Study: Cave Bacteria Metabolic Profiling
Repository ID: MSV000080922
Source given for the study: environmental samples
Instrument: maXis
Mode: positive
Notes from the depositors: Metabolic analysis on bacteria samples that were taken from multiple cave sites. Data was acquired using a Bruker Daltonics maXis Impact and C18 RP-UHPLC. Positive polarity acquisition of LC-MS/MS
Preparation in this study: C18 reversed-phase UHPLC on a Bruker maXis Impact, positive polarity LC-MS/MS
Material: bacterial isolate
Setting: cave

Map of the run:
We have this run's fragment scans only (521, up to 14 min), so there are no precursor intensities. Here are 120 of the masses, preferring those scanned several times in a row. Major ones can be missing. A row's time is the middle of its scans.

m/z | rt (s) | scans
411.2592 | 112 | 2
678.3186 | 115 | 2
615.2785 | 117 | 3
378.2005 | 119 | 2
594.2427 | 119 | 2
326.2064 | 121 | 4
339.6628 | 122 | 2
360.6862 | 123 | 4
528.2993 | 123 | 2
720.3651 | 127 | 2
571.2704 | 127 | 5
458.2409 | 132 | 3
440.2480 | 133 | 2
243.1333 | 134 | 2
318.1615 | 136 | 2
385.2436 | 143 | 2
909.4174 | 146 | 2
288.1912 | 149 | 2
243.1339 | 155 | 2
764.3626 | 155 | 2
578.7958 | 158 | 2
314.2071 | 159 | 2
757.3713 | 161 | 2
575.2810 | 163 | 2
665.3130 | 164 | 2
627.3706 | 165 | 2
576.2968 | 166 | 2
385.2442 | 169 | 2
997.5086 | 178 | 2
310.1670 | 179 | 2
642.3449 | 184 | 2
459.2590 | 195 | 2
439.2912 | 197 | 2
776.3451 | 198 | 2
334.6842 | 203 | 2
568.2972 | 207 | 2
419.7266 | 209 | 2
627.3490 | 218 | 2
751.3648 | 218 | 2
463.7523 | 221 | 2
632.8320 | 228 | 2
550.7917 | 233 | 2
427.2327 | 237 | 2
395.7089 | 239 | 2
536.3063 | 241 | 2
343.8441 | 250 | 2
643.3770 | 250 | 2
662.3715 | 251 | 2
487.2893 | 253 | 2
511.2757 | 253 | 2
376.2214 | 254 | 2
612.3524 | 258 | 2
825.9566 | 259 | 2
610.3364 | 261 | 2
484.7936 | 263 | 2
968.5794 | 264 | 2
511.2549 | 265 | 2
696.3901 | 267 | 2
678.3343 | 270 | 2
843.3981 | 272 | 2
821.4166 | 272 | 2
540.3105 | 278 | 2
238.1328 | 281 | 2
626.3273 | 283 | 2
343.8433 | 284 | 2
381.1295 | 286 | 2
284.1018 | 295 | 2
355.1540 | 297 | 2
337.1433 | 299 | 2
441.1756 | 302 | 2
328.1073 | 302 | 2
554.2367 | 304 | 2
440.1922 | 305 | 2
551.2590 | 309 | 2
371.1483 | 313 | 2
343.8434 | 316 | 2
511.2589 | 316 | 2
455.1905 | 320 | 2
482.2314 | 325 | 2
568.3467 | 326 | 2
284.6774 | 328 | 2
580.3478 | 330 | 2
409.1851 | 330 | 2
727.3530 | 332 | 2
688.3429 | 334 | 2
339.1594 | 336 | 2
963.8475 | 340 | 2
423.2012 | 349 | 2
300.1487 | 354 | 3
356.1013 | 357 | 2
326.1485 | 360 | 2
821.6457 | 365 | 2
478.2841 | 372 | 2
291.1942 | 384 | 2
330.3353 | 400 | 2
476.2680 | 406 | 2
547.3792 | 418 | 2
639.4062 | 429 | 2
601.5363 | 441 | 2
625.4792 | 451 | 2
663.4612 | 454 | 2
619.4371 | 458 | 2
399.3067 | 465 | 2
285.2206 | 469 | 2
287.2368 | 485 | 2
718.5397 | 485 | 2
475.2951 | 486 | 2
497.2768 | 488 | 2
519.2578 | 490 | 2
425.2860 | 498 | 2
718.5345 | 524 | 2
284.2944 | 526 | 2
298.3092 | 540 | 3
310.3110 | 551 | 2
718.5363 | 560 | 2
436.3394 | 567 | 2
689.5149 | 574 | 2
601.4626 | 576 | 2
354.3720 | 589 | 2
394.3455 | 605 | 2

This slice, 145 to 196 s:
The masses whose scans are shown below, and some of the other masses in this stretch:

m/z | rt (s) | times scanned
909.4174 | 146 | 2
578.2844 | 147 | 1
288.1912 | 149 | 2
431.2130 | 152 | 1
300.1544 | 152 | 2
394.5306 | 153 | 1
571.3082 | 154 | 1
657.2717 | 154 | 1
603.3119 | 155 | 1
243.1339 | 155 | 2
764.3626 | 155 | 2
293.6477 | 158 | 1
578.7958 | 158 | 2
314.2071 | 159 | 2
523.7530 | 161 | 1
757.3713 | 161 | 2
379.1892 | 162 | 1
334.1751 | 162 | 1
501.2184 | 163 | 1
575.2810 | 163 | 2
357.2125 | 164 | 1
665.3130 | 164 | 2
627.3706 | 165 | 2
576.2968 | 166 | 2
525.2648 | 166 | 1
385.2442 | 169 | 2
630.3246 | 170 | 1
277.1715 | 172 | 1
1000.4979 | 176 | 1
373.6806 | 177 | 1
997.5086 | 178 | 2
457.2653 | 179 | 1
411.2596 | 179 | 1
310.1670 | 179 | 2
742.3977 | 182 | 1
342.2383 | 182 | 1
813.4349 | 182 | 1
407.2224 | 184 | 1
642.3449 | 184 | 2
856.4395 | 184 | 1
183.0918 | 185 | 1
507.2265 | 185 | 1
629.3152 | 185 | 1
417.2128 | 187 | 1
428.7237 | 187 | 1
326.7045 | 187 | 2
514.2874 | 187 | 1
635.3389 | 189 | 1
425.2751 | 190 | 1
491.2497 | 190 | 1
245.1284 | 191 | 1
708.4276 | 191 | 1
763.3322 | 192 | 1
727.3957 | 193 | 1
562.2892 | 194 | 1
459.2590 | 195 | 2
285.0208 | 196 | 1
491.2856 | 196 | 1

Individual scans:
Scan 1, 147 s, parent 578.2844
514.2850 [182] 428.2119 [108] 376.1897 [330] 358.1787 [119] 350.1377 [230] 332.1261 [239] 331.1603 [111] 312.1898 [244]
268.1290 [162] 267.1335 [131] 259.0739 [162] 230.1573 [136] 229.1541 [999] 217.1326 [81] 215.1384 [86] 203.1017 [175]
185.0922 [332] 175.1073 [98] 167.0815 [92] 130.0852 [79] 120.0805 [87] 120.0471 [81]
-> Likely formula C24H43N5O9S ([M+H]+, ion C24H44N5O9S+).
Fragment ions:
m/z 120.0471 C4H10NOS+
m/z 120.0805 C8H10N+
m/z 167.0815 C8H11N2O2+
m/z 175.1073 C7H15N2O3+
m/z 185.0922 C8H13N2O3+
m/z 203.1017 C8H15N2O4+
m/z 215.1384 C10H19N2O3+
m/z 217.1326 C13H17N2O+
m/z 229.1541 C11H21N2O3+
m/z 267.1335 C13H19N2O4+
m/z 268.1290 C12H18N3O4+

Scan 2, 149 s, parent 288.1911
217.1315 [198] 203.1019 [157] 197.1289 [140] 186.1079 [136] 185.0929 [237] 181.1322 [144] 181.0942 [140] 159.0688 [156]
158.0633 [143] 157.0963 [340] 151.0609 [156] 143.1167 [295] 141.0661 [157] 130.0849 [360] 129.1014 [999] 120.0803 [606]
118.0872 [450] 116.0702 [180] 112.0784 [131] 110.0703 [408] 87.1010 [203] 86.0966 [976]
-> Likely formula C13H25N3O4 ([M+H]+, ion C13H26N3O4+). A better scan would help confirm this.
Structure candidates for C13H25N3O4 [M+H]+, most likely first:
Ile-Gly-Val, CCC(C)C(N)C(=O)NCC(=O)NC(C(=O)O)C(C)C: 0.11
Leu-Gly-Val, CC(C)CC(N)C(=O)NCC(=O)NC(C(=O)O)C(C)C: 0.09
not listed: 0.80
Fragment ions:
m/z 86.0966 C5H12N+
m/z 110.0703 C5H8N3+
m/z 116.0702 C5H10NO2+
m/z 118.0872 C5H12NO2+
m/z 120.0803 C8H10N+
m/z 129.1014 C6H13N2O+
m/z 130.0849 C6H12NO2+
m/z 141.0661 C6H9N2O2+
m/z 143.1167 C7H15N2O+
m/z 157.0963 C7H13N2O2+
m/z 181.1322 C10H17N2O+
m/z 185.0929 C8H13N2O3+
m/z 197.1289 C10H17N2O2+
m/z 203.1019 C8H15N2O4+

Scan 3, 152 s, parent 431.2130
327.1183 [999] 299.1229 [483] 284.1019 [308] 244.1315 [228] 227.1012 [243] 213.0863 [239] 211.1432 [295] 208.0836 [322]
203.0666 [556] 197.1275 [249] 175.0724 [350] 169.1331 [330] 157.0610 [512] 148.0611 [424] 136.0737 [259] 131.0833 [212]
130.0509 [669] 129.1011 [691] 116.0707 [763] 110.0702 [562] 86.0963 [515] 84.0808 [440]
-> Likely formula C18H30N4O8 ([M+H]+, ion C18H31N4O8+). A better scan would help confirm this.
Fragment ions:
m/z 84.0808 C5H10N+
m/z 86.0963 C5H12N+
m/z 110.0702 C5H8N3+
m/z 116.0707 C5H10NO2+
m/z 129.1011 C6H13N2O+
m/z 130.0509 C5H8NO3+
m/z 131.0833 C5H11N2O2+
m/z 148.0611 C5H10NO4+
m/z 157.0610 C6H9N2O3+
m/z 169.1331 C9H17N2O+
m/z 175.0724 C6H11N2O4+
m/z 197.1275 C10H17N2O2+
m/z 203.0666 C7H11N2O5+
m/z 208.0836 C7H14NO6+
m/z 211.1432 C11H19N2O2+
m/z 213.0863 C9H13N2O4+
m/z 284.1019 C15H14N3O3+
m/z 327.1183 C14H19N2O7+

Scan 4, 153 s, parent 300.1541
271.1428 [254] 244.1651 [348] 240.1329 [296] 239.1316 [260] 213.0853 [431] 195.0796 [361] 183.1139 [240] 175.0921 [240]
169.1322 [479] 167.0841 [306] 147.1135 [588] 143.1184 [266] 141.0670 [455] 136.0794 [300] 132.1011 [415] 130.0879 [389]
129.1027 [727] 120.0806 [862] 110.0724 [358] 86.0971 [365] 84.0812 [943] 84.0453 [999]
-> Precursor loses C2H4O2 to 240.1329. Tentative formulas, best first: C13H22N3O5+ 0.72. The first would be C13H21N3O5 as [M+H]+. If C13H22N3O5+: fragments: 244.1651 C11H22N3O3+, 240.1329 C11H18N3O3+, 213.0853 C9H13N2O4+, 183.1139 C9H15N2O2+, 169.1322 C9H17N2O+, 147.1135 C6H15N2O2+, 143.1184 C7H15N2O+, 141.0670 C6H9N2O2+, 132.1011 C6H14NO2+, 130.0879 C6H12NO2+, 129.1027 C6H13N2O+, 120.0806 C8H10N+, 110.0724 C5H8N3+, 86.0971 C5H12N+, 84.0812 C5H10N+, 84.0453 C4H6NO+.

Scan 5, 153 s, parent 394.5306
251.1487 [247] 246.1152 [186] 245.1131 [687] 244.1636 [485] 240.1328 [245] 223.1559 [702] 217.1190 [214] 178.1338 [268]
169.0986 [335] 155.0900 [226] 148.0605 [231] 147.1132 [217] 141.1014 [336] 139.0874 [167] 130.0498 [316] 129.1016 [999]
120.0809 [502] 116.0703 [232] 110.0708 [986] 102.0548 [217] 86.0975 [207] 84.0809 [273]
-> Low-mass fragments fit 116.0703 C5H10NO2+, 102.0548 C4H8NO2+, 86.0975 C5H12N+, 84.0809 C5H10N+. Often a marker: 86.0975 (leucine or isoleucine immonium), 84.0809 (lysine or pipecolate immonium); isomers are possible.

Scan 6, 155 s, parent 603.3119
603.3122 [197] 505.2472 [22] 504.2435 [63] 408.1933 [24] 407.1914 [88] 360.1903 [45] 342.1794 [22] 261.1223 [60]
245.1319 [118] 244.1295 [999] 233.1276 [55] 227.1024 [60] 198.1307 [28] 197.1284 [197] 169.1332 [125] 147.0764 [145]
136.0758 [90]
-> Likely CC(C)C(N)C(=O)N1CCCC1C(=O)NC(Cc1ccc(O)cc1)C(=O)N1CCCC1C(=O)NC(CCC(N)=O)C(=O)O or a close isomer (C29H42N6O8, [M+H]+). Class: Polypeptides.
Fragment ions:
m/z 136.0758 C8H10NO+
m/z 147.0764 C5H11N2O3+
m/z 169.1332 C9H17N2O+
m/z 197.1284 C10H17N2O2+
m/z 233.1276 C13H17N2O2+
m/z 244.1295 C10H18N3O4+
m/z 504.2435 C24H34N5O7+
m/z 603.3122 C29H43N6O8+ precursor

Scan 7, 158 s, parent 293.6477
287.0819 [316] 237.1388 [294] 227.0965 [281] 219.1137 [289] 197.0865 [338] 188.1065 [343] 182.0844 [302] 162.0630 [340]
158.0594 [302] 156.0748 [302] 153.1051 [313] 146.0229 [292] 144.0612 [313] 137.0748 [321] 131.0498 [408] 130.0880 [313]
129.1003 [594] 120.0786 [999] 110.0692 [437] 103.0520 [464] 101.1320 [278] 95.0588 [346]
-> No confident match or formula.

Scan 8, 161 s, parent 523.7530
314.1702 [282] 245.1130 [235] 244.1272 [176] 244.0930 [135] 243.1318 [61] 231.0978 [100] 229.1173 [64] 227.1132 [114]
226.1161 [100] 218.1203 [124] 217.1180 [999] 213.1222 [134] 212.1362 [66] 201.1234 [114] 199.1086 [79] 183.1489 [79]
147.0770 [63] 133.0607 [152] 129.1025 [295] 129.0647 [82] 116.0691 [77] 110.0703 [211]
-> Low-mass fragments fit 116.0691 C5H10NO2+.

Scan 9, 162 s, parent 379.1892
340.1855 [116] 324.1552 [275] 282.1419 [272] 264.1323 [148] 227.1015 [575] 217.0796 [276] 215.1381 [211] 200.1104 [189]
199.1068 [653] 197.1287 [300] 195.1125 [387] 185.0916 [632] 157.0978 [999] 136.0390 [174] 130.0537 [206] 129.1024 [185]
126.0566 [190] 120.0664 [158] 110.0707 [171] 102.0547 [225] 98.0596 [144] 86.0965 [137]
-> Low-mass fragments fit 126.0566 C6H8NO2+, 102.0547 C4H8NO2+, 86.0965 C5H12N+. Tentative formulas, best first: C16H31N2O6S+ 0.13.

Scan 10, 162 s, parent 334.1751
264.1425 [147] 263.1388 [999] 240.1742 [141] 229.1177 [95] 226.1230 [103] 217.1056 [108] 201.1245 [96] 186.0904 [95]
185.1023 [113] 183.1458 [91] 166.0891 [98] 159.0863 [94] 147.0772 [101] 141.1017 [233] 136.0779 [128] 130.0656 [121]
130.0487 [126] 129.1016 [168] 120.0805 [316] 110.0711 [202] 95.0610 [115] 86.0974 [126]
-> [M+H]+ of C17H23N3O4; a weak lead is Ala-Pro-Phe, CC(N)C(=O)N1CCCC1C(=O)NC(Cc1ccccc1)C(=O)O or something close to it. A better scan would help confirm this.
Fragment ions:
m/z 86.0974 C5H12N+
m/z 95.0610 C5H7N2+
m/z 110.0711 C5H8N3+
m/z 120.0805 C8H10N+
m/z 129.1016 C6H13N2O+
m/z 130.0487 C5H8NO3+
m/z 130.0656 C9H8N+
m/z 141.1017 C7H13N2O+
m/z 147.0772 C5H11N2O3+
m/z 186.0904 C12H12NO+
m/z 201.1245 C9H17N2O3+
m/z 226.1230 C15H16NO+
m/z 229.1177 C10H17N2O4+
m/z 263.1388 C14H19N2O3+

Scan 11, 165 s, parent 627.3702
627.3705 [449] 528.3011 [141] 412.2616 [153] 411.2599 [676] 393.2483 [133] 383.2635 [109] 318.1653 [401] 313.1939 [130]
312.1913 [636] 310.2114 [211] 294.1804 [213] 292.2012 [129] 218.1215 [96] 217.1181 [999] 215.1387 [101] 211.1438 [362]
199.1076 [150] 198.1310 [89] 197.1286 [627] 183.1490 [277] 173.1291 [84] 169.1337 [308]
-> [M+H]+ of C29H50N6O9; a weak lead is CCC(C)C(NC(=O)C1CCCN1C(=O)C(N)C(C)C)C(=O)NC(C(=O)N1CCCC1C(=O)NC(C(=O)O)C(C)O)C(C)O or something close to it. Class: Polypeptides.
Structure candidates for C29H50N6O9 [M+H]+, most likely first:
CCC(C)C(NC(=O)C1CCCN1C(=O)C(N)C(C)C)C(=O)NC(C(=O)N1CCCC1C(=O)NC(C(=O)O)C(C)O)C(C)O: 0.38
CC(C)CC(NC(=O)C1CCCN1C(=O)C(N)C(C)C)C(=O)NC(C(=O)N1CCCC1C(=O)NC(C(=O)O)C(C)O)C(C)O (in silico): 0.04
not listed: 0.58
Fragment ions:
m/z 169.1337 C9H17N2O+
m/z 173.1291 C8H17N2O2+
m/z 183.1490 C10H19N2O+
m/z 197.1286 C10H17N2O2+
m/z 199.1076 C9H15N2O3+
m/z 211.1438 C11H19N2O2+
m/z 215.1387 C10H19N2O3+
m/z 528.3011 C24H42N5O8+
m/z 627.3705 C29H51N6O9+ precursor

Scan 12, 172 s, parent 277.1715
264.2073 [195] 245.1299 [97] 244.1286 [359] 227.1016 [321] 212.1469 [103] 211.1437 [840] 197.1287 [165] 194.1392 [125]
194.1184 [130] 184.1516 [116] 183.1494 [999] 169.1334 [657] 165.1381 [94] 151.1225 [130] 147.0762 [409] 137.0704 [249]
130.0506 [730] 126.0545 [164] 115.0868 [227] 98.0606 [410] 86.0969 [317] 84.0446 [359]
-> Low-mass fragments fit 115.0868 C5H11N2O+, 86.0969 C5H12N+. Often a marker: 86.0969 (leucine or isoleucine immonium); isomers are possible.

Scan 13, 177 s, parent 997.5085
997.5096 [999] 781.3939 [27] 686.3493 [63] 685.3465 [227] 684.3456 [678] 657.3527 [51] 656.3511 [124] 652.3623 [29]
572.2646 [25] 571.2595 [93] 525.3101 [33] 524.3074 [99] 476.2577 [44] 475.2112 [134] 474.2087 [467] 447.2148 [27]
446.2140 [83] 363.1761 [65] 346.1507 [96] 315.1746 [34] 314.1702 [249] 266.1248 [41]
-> Likely formula C46H68N12O13 ([M+H]+, ion C46H69N12O13+).
Structure candidates for C46H68N12O13 [M+H]+, most likely first:
CC(C)CC(NC(=O)C1CCCN1C(=O)C(CCC(N)=O)NC(=O)C(Cc1cnc[nH]1)NC(=O)C1CCCN1C(=O)C1CCC(=O)N1)C(=O)N1CCCC1C(=O)N1CCCC1C(=O)NC(C(=O)O)C(C)O (in silico): 0.08
CCC(C)C(NC(=O)C1CCCN1C(=O)C(CCC(N)=O)NC(=O)C(Cc1cnc[nH]1)NC(=O)C1CCCN1C(=O)C1CCC(=O)N1)C(=O)N1CCCC1C(=O)N1CCCC1C(=O)NC(C(=O)O)C(C)O (in silico): 0.03
not listed: 0.89

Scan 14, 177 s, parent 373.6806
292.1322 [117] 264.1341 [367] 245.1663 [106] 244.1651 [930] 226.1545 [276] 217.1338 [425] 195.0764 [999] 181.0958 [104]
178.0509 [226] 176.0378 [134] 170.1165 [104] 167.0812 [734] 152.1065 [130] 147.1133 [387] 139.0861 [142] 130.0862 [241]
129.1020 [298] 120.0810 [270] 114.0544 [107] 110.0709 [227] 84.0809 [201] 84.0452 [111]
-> Low-mass fragments fit 84.0809 C5H10N+, 84.0452 C4H6NO+. Often a marker: 84.0809 (lysine or pipecolate immonium); isomers are possible.

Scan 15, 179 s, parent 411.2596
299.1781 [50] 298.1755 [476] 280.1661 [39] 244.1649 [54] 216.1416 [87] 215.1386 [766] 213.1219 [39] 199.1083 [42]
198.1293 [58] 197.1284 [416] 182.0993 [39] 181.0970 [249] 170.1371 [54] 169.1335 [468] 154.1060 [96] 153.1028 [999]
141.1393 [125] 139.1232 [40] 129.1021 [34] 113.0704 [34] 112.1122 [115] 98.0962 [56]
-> Likely formula C20H34N4O5 ([M+H]+, ion C20H35N4O5+).
Fragment ions:
m/z 98.0962 C6H12N+
m/z 112.1122 C7H14N+
m/z 141.1393 C8H17N2+
m/z 153.1028 C8H13N2O+
m/z 169.1335 C9H17N2O+
m/z 181.0970 C9H13N2O2+
m/z 197.1284 C10H17N2O2+
m/z 199.1083 C9H15N2O3+
m/z 215.1386 C10H19N2O3+
m/z 244.1649 C11H22N3O3+
m/z 298.1755 C14H24N3O4+

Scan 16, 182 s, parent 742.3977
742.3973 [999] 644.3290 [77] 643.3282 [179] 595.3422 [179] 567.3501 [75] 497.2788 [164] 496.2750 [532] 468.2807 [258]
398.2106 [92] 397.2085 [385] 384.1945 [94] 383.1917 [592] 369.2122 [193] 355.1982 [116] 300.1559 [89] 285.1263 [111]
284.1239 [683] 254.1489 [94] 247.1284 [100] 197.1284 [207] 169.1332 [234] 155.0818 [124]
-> [M+H]+ of C33H55N7O12; a weak lead is CCC(C)C(NC(=O)C(CCC(=O)O)NC(=O)CNC(=O)C1CCCN1C(=O)C(N)C(C)C)C(=O)NC(C(=O)NC(CCC(=O)O)C(=O)O)C(C)C or something close to it.
Fragment ions:
m/z 155.0818 C7H11N2O2+
m/z 169.1332 C9H17N2O+
m/z 197.1284 C10H17N2O2+
m/z 643.3282 C28H47N6O11+
m/z 742.3973 C33H56N7O12+ precursor

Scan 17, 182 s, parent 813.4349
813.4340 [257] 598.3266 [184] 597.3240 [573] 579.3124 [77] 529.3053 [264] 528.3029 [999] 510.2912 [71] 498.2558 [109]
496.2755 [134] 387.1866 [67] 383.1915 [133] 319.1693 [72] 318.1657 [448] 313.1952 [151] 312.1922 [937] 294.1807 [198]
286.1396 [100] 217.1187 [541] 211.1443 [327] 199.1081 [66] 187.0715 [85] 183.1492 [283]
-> Likely formula C36H60N8O13 ([M+H]+, ion C36H61N8O13+).
Fragment ions:
m/z 183.1492 C10H19N2O+
m/z 199.1081 C9H15N2O3+
m/z 211.1443 C11H19N2O2+
m/z 813.4340 C36H61N8O13+ precursor

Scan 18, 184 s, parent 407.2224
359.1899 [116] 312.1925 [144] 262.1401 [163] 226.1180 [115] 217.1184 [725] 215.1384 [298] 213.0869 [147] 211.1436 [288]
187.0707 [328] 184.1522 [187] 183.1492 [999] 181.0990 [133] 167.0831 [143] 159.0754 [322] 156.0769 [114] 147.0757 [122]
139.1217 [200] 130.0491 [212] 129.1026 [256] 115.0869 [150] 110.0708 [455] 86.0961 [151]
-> Low-mass fragments fit 115.0869 C5H11N2O+, 86.0961 C5H12N+. Often a marker: 86.0961 (leucine or isoleucine immonium); isomers are possible.

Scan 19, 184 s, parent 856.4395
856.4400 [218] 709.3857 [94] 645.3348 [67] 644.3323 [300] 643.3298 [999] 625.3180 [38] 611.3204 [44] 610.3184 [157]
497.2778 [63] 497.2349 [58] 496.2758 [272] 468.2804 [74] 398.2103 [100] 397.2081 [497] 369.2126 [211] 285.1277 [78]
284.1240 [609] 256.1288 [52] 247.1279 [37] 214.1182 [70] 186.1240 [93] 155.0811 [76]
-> Likely formula C37H61N9O14 ([M+H]+, ion C37H62N9O14+). Class: Carboxylic acids and derivatives.
Structure candidates for C37H61N9O14 [M+H]+, most likely first:
CCC(C)C(NC(=O)C(CCC(=O)O)NC(=O)CNC(=O)C1CCCN1C(=O)C(NC(=O)C(N)CC(N)=O)C(C)C)C(=O)NC(C(=O)NC(CCC(=O)O)C(=O)O)C(C)C (in silico): 0.07
CC(C)CC(NC(=O)C(CCC(=O)O)NC(=O)CNC(=O)C1CCCN1C(=O)C(NC(=O)C(N)CC(N)=O)C(C)C)C(=O)NC(C(=O)NC(CCC(=O)O)C(=O)O)C(C)C (in silico): 0.04
not listed: 0.89
Fragment ions:
m/z 155.0811 C7H11N2O2+
m/z 186.1240 C8H16N3O2+
m/z 856.4400 C37H62N9O14+ precursor

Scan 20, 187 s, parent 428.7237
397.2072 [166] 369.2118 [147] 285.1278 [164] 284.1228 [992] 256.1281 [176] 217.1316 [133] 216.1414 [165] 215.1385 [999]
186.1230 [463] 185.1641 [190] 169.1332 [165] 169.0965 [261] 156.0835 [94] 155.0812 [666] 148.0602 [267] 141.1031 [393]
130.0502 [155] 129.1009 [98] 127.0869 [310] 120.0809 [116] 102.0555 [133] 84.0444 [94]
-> Low-mass fragments fit 102.0555 C4H8NO2+.

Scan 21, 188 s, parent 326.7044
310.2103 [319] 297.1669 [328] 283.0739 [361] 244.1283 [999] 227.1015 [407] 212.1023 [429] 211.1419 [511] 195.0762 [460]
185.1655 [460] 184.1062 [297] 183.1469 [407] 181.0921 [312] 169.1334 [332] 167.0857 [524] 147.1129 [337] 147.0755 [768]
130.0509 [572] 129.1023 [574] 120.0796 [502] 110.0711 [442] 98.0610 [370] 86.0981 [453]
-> Low-mass fragments fit 86.0981 C5H12N+. Often a marker: 86.0981 (leucine or isoleucine immonium); isomers are possible.

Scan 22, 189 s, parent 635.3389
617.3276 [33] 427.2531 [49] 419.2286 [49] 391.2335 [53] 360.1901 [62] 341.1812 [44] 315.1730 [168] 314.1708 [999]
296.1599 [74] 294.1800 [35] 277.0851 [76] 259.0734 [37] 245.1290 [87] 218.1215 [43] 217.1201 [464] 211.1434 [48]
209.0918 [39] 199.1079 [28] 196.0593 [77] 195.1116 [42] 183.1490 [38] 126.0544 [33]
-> Likely formula C30H46N6O9 ([M+H]+, ion C30H47N6O9+).
Structure candidates for C30H46N6O9 [M+H]+, most likely first:
CC(C)CC(NC(=O)C1CCCN1C(=O)C1CCC(=O)N1)C(=O)N1CCCC1C(=O)N1CCCC1C(=O)NC(C(=O)O)C(C)O (in silico): 0.10
CCC(C)C(NC(=O)C1CCCN1C(=O)C1CCC(=O)N1)C(=O)N1CCCC1C(=O)N1CCCC1C(=O)NC(C(=O)O)C(C)O (in silico): 0.03
not listed: 0.87
Fragment ions:
m/z 211.1434 C11H19N2O2+
m/z 245.1290 C14H17N2O2+

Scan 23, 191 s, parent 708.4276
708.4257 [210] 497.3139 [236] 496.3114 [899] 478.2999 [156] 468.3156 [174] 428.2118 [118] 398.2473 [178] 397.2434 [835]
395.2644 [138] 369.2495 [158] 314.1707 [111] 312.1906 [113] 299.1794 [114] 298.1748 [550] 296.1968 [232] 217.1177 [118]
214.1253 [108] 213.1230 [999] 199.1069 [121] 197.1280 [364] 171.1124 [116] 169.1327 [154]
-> Likely CC(C)C(NC(=O)C(NC(=O)C1CCCN1C(=O)C(N)C(C)O)C(C)C)C(=O)NC(C(=O)N1CCCC1C(=O)N1CCCC1C(=O)O)C(C)C or a close isomer (C34H57N7O9, [M+H]+). Class: Polypeptides.
Fragment ions:
m/z 169.1327 C9H17N2O+
m/z 171.1124 C8H15N2O2+
m/z 197.1280 C10H17N2O2+
m/z 199.1069 C9H15N2O3+
m/z 213.1230 C10H17N2O3+
m/z 296.1968 C15H26N3O3+
m/z 708.4257 C34H58N7O9+ precursor

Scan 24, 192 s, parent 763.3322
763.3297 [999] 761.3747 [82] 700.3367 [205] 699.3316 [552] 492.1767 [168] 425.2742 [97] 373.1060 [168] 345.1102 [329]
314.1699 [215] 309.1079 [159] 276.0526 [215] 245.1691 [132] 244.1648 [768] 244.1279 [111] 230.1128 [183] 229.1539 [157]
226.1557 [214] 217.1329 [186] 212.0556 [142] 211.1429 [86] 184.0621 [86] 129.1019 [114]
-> Ion formula probably C35H51N6O11S+.
Fragment ions:
m/z 129.1019 C6H13N2O+
m/z 217.1329 C13H17N2O+
m/z 226.1557 C11H20N3O2+
m/z 229.1539 C11H21N2O3+
m/z 230.1128 C9H16N3O4+
m/z 244.1648 C11H22N3O3+
m/z 763.3297 C35H51N6O11S+ precursor

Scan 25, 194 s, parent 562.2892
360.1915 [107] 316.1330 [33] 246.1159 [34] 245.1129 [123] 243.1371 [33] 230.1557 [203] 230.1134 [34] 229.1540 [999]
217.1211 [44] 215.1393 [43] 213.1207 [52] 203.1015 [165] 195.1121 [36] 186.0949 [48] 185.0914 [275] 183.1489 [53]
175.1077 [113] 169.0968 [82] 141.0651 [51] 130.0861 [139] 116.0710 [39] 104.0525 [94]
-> Likely formula C24H43N5O8S ([M+H]+, ion C24H44N5O8S+).
Fragment ions:
m/z 104.0525 C4H10NS+
m/z 130.0861 C6H12NO2+
m/z 141.0651 C6H9N2O2+
m/z 169.0968 C8H13N2O2+
m/z 175.1077 C7H15N2O3+
m/z 183.1489 C10H19N2O+
m/z 185.0914 C8H13N2O3+
m/z 203.1015 C8H15N2O4+
m/z 213.1207 C5H17N4O5+
m/z 215.1393 C10H19N2O3+
m/z 229.1540 C11H21N2O3+

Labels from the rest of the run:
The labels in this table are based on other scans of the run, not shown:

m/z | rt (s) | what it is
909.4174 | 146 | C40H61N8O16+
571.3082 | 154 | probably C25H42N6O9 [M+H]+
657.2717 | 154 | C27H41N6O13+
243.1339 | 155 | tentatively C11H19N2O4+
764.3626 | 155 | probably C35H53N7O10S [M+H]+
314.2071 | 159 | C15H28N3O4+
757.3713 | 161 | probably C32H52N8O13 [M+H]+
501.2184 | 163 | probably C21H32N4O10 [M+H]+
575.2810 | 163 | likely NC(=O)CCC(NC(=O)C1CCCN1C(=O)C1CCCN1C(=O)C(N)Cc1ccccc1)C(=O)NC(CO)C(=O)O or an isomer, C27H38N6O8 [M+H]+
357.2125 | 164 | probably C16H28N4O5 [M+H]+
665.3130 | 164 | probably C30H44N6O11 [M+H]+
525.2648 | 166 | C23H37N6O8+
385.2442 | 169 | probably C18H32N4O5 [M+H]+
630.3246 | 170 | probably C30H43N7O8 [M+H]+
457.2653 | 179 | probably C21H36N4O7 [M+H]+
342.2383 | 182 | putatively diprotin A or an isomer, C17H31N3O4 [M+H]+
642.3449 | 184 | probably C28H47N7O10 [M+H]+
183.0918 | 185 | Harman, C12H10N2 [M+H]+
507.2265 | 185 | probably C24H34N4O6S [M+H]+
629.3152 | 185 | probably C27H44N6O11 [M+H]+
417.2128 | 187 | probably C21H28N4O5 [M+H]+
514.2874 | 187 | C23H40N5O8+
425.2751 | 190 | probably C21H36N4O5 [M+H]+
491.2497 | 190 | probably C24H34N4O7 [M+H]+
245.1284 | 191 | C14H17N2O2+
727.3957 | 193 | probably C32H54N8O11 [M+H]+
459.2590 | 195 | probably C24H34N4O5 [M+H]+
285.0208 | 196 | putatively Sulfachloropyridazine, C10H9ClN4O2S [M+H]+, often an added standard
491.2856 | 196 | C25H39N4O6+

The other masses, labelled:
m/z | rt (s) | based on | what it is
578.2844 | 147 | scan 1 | probably C24H43N5O9S [M+H]+
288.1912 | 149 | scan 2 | probably C13H25N3O4 [M+H]+
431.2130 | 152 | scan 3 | probably C18H30N4O8 [M+H]+
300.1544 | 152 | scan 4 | unknown
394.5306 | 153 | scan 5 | unknown
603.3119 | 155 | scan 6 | likely CC(C)C(N)C(=O)N1CCCC1C(=O)NC(Cc1ccc(O)cc1)C(=O)N1CCCC1C(=O)NC(CCC(N)=O)C(=O)O or an isomer, C29H42N6O8 [M+H]+
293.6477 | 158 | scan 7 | unknown
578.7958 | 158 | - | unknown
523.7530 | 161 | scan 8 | unknown
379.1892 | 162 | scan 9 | unknown
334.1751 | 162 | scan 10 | tentatively Ala-Pro-Phe or an isomer, C17H23N3O4 [M+H]+
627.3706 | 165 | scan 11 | tentatively CCC(C)C(NC(=O)C1CCCN1C(=O)C(N)C(C)C)C(=O)NC(C(=O)N1CCCC1C(=O)NC(C(=O)O)C(C)O)C(C)O or an isomer, C29H50N6O9 [M+H]+
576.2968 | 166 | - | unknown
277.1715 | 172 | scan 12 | unknown
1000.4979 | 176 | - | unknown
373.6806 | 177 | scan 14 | unknown
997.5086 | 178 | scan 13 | probably C46H68N12O13 [M+H]+
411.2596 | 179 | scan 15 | probably C20H34N4O5 [M+H]+
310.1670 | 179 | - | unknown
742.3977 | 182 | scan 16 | tentatively CCC(C)C(NC(=O)C(CCC(=O)O)NC(=O)CNC(=O)C1CCCN1C(=O)C(N)C(C)C)C(=O)NC(C(=O)NC(CCC(=O)O)C(=O)O)C(C)C or an isomer, C33H55N7O12 [M+H]+
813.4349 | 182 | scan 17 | probably C36H60N8O13 [M+H]+
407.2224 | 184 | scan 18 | unknown
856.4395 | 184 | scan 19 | probably C37H61N9O14 [M+H]+
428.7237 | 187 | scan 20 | unknown
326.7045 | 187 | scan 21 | unknown
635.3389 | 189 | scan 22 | probably C30H46N6O9 [M+H]+
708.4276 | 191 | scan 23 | likely CC(C)C(NC(=O)C(NC(=O)C1CCCN1C(=O)C(N)C(C)O)C(C)C)C(=O)NC(C(=O)N1CCCC1C(=O)N1CCCC1C(=O)O)C(C)C or an isomer, C34H57N7O9 [M+H]+
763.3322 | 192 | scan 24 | tentatively C35H51N6O11S+
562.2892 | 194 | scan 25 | probably C24H43N5O8S [M+H]+